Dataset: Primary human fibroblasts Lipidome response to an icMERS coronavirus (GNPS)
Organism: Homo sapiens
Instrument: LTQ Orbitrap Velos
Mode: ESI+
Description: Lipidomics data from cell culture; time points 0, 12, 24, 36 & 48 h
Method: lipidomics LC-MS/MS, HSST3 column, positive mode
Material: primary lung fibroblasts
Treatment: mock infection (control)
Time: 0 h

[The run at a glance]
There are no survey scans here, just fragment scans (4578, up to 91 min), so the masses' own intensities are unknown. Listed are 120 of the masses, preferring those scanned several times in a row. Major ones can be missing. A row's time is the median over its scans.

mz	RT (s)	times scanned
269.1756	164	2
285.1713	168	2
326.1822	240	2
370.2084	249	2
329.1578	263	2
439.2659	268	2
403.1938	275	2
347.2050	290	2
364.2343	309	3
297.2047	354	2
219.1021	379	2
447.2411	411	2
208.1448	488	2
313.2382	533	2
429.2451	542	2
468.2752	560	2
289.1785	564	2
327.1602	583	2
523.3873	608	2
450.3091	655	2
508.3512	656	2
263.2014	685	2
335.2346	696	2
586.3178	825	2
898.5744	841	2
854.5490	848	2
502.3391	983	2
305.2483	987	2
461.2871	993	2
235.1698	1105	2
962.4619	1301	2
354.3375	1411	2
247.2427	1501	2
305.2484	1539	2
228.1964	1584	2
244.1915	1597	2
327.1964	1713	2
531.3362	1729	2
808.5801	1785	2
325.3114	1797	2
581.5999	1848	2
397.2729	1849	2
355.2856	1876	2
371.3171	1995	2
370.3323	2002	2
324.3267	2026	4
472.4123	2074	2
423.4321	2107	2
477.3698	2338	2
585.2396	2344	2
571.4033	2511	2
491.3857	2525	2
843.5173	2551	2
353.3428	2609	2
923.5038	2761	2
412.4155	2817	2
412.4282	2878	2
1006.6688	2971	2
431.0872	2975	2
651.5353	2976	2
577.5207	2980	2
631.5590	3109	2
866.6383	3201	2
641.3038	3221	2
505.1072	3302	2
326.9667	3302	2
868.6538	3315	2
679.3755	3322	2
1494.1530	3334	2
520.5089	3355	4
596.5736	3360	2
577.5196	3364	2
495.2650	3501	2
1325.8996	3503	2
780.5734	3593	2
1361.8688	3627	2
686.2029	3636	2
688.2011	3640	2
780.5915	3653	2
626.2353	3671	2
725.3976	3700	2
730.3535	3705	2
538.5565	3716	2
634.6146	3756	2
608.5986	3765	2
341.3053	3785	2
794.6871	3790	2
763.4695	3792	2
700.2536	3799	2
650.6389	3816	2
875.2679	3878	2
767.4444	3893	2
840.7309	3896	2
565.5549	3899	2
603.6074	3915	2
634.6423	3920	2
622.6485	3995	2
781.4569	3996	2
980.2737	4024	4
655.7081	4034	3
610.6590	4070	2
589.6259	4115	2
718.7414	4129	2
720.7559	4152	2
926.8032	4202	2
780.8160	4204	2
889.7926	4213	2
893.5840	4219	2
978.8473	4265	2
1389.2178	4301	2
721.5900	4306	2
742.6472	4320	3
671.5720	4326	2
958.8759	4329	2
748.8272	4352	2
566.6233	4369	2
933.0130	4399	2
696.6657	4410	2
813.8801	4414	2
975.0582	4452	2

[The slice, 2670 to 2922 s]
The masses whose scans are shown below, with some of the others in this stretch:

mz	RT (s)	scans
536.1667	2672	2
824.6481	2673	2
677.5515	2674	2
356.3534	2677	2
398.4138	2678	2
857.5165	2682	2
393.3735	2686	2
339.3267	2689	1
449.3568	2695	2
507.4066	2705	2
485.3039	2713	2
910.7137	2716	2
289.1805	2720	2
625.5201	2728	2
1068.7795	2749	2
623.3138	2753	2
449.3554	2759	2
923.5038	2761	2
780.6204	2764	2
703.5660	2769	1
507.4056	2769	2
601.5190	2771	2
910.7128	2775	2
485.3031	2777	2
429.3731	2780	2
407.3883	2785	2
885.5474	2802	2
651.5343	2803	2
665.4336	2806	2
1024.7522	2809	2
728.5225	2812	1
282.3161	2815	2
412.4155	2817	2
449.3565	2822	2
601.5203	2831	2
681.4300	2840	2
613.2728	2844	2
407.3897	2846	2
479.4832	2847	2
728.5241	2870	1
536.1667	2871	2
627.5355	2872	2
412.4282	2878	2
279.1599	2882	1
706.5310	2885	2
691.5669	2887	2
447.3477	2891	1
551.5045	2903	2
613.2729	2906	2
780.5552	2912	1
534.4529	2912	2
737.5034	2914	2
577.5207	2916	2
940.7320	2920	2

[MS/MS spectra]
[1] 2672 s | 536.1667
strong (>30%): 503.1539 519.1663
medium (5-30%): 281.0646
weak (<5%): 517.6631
Likely siloxane background ion. This scan alone may not settle the call. Estimated probability 0.93.

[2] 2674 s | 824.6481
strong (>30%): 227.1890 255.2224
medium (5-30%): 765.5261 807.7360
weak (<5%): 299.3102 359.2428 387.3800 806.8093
Ion formula C44H90NO12+; adduct and structure open. This scan alone may not settle the call. Some main peaks are unassigned, so the spectrum may be mixed.

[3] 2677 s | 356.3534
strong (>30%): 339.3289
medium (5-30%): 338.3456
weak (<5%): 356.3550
Ion formula C22H46NO2+; adduct and structure open. This scan alone may not settle the call.

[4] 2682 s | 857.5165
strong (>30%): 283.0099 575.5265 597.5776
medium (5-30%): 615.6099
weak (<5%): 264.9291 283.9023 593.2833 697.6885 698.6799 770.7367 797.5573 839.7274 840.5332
Likely formula C43H79O13P ([M+Na]+, ion C43H79NaO13P+). Estimated probability 0.92. Likely class: Glycerophospholipids. This scan alone may not settle the call.
Assigned peaks:
283.0099 C11H7O9+

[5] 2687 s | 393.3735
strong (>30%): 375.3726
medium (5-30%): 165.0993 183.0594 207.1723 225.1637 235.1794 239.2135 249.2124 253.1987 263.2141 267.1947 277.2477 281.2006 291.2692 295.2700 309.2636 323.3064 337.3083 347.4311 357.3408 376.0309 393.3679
Best ion formula, uncertain: C26H49O2+. This scan alone may not settle the call. Some main peaks are unassigned, so the spectrum may be mixed.

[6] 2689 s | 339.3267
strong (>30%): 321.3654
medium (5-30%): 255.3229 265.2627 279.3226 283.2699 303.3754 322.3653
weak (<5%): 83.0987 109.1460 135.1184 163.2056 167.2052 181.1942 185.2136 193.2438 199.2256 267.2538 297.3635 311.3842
Best ion formula, uncertain: C22H43O2+. Some main peaks are unassigned, so the spectrum may be mixed.

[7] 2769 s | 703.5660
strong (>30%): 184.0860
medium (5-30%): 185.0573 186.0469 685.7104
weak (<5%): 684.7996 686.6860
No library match. Candidate ion formulas, none certain: C40H80O7P+, score 0.39.

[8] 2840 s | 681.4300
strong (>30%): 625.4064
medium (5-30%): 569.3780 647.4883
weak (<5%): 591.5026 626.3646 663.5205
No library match. Candidate ion formulas, none certain: C48H57O3+, score 0.14.

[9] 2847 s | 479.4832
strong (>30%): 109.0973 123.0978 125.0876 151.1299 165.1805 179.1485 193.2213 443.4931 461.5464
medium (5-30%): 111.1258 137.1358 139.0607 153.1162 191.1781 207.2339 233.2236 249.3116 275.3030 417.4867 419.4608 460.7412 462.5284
Best ion formula, uncertain: C32H63O2+. This scan alone may not settle the call. Some main peaks are unassigned, so the spectrum may be mixed.

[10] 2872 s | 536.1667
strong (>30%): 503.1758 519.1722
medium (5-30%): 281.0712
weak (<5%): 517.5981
Likely siloxane background ion. This scan alone may not settle the call. Estimated probability 0.93.

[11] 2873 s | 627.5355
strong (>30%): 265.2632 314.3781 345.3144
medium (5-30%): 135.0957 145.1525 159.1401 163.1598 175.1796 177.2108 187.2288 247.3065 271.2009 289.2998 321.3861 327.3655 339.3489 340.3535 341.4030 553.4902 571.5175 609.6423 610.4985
Ion formula C41H71O4+; adduct and structure open. This scan alone may not settle the call.

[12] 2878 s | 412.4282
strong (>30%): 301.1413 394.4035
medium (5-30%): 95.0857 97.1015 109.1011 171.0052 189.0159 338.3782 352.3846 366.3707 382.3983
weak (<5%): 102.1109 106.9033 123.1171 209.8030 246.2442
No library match. No formula scored well. By mass alone: 109.1011 C8H13+, 97.1015 C7H13+, 95.0857 C7H11+.

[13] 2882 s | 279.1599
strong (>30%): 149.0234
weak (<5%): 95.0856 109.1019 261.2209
[M+H]+ of C16H22O4; a weak lead is Dibutyl phthalate, CCCCOC(=O)c1ccccc1C(=O)OCCCC or something close to it. Estimated probability 0.51. Likely class: Benzene and substituted derivatives.
Assigned peaks:
149.0234 C8H5O3+

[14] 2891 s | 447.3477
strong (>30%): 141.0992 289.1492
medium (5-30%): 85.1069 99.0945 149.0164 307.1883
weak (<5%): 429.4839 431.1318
Best ion formula, uncertain: C28H47O4+. Some main peaks are unassigned, so the spectrum may be mixed.

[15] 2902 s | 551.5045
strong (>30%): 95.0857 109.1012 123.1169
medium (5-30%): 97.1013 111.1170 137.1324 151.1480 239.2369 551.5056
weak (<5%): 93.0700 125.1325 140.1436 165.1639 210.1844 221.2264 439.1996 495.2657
Ion formula C35H67O4+; adduct and structure open. Estimated probability 1.00. Likely class: Glycerolipids.
Assigned peaks:
95.0857 C7H11+
97.1013 C7H13+
109.1012 C8H13+
111.1170 C8H15+
123.1169 C9H15+
137.1324 C10H17+
151.1480 C11H19+
239.2369 C16H31O+
551.5056 C35H67O4+ precursor

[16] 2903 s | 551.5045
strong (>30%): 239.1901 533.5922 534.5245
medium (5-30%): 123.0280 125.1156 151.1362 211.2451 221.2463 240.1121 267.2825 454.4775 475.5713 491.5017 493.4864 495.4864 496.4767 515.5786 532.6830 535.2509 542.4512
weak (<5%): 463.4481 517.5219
Ion formula C35H67O4+; adduct and structure open. This scan alone may not settle the call.

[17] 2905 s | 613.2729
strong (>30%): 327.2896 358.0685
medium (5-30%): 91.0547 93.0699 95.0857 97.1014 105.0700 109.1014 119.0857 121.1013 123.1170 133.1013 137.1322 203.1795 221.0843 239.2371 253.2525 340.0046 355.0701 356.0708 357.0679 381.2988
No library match. No formula scored well. By mass alone: 137.1322 C10H17+, 133.1013 C10H13+, 123.1170 C9H15+, 121.1013 C9H13+, 119.0857 C9H11+, 109.1014 C8H13+, 105.0700 C8H9+, 97.1014 C7H13+, 95.0857 C7H11+, 93.0699 C7H9+, 91.0547 C7H7+.

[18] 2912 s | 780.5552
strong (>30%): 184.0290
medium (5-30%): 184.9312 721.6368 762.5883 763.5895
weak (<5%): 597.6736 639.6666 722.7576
Best ion formula, uncertain: C44H79NO8P+. Estimated probability 0.79. Likely class: Glycerophospholipids.
Assigned peaks:
184.0290 C8H9O3P+•

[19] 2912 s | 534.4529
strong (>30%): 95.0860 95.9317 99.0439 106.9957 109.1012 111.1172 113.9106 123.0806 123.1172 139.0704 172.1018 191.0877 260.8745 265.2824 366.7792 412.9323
Best ion formula, uncertain: C33H60NO4+. This scan alone may not settle the call.

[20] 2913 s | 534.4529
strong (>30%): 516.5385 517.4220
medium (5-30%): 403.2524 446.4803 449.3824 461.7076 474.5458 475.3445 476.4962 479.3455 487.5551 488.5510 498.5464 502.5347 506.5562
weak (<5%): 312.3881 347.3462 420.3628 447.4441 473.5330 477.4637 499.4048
Best ion formula, uncertain: C33H60NO4+. This scan alone may not settle the call.

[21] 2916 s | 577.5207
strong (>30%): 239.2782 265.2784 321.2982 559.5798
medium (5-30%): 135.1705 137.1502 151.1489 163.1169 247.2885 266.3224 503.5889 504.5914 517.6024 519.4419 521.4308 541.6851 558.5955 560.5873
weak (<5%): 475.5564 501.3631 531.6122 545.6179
Ion formula C37H69O4+; adduct and structure open. This scan alone may not settle the call.

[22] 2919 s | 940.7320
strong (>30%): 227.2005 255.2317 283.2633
[M+NH4]+ of C50H98O14; a weak lead is CCCCCCCCCCCCCCCC(=O)OCCOCCOCCOCCOCCOCCOCCOCCOCCOCCOCCOC(=O)CCCCCCCCCCC or something close to it. Estimated probability 0.52. Likely class: Glycerolipids.
Structure candidates for C50H98O14 [M+NH4]+, most likely first:
CCCCCCCCCCCCCCCC(=O)OCCOCCOCCOCCOCCOCCOCCOCCOCCOCCOCCOC(=O)CCCCCCCCCCC: 39%
not listed: 61%
Assigned peaks:
227.2005 C14H27O2+
255.2317 C16H31O2+
283.2633 C18H35O2+

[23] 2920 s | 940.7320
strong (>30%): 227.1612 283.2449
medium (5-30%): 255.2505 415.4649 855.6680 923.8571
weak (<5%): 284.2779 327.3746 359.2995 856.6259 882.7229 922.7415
Ion formula C50H102NO14+; adduct and structure open. This scan alone may not settle the call. Some main peaks are unassigned, so the spectrum may be mixed.

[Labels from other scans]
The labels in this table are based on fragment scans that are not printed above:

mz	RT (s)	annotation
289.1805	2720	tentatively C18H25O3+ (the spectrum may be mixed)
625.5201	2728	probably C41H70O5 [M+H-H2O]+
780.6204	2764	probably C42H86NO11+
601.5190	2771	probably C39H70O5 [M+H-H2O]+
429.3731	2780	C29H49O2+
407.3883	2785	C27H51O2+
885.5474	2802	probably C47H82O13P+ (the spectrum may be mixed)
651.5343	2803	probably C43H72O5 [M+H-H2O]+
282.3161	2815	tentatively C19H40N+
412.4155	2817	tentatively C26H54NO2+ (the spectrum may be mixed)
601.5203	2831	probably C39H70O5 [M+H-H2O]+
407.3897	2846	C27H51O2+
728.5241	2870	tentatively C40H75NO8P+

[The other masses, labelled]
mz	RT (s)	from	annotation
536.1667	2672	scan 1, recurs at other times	probably a siloxane background ion (perhaps background, or a peak's tail)
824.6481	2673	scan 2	probably C44H90NO12+ (the spectrum may be mixed)
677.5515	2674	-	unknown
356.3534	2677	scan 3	probably C22H46NO2+
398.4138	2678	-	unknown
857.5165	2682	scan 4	probably C43H79O13P [M+Na]+
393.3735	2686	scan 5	tentatively C26H49O2+ (the spectrum may be mixed)
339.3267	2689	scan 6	tentatively C22H43O2+ (the spectrum may be mixed)
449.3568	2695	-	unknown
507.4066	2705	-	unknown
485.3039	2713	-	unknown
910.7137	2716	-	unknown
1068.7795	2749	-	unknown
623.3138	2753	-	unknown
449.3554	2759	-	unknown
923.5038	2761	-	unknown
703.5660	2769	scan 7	unknown
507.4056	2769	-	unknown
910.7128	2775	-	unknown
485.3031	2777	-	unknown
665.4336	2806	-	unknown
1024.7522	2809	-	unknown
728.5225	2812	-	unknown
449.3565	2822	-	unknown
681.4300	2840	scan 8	unknown
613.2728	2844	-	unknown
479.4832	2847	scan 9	tentatively C32H63O2+ (the spectrum may be mixed)
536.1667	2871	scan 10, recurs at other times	probably a siloxane background ion (perhaps background, or a peak's tail)
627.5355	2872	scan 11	probably C41H71O4+
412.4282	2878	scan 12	unknown
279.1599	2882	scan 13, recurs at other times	tentatively Dibutyl phthalate or an isomer, C16H22O4 [M+H]+, usually a lab contaminant (perhaps background, or a peak's tail)
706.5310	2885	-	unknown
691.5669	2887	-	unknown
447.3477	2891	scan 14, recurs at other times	tentatively C28H47O4+ (the spectrum may be mixed) (perhaps background, or a peak's tail)
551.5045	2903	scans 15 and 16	C35H67O4+
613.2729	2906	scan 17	unknown
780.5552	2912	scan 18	tentatively C44H79NO8P+
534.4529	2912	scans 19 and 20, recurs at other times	tentatively C33H60NO4+ (perhaps background, or a peak's tail)
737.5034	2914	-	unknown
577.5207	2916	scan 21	probably C37H69O4+
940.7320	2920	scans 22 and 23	tentatively CCCCCCCCCCCCCCCC(=O)OCCOCCOCCOCCOCCOCCOCCOCCOCCOCCOCCOC(=O)CCCCCCCCCCC or an isomer, C50H98O14 [M+NH4]+, usually a lab contaminant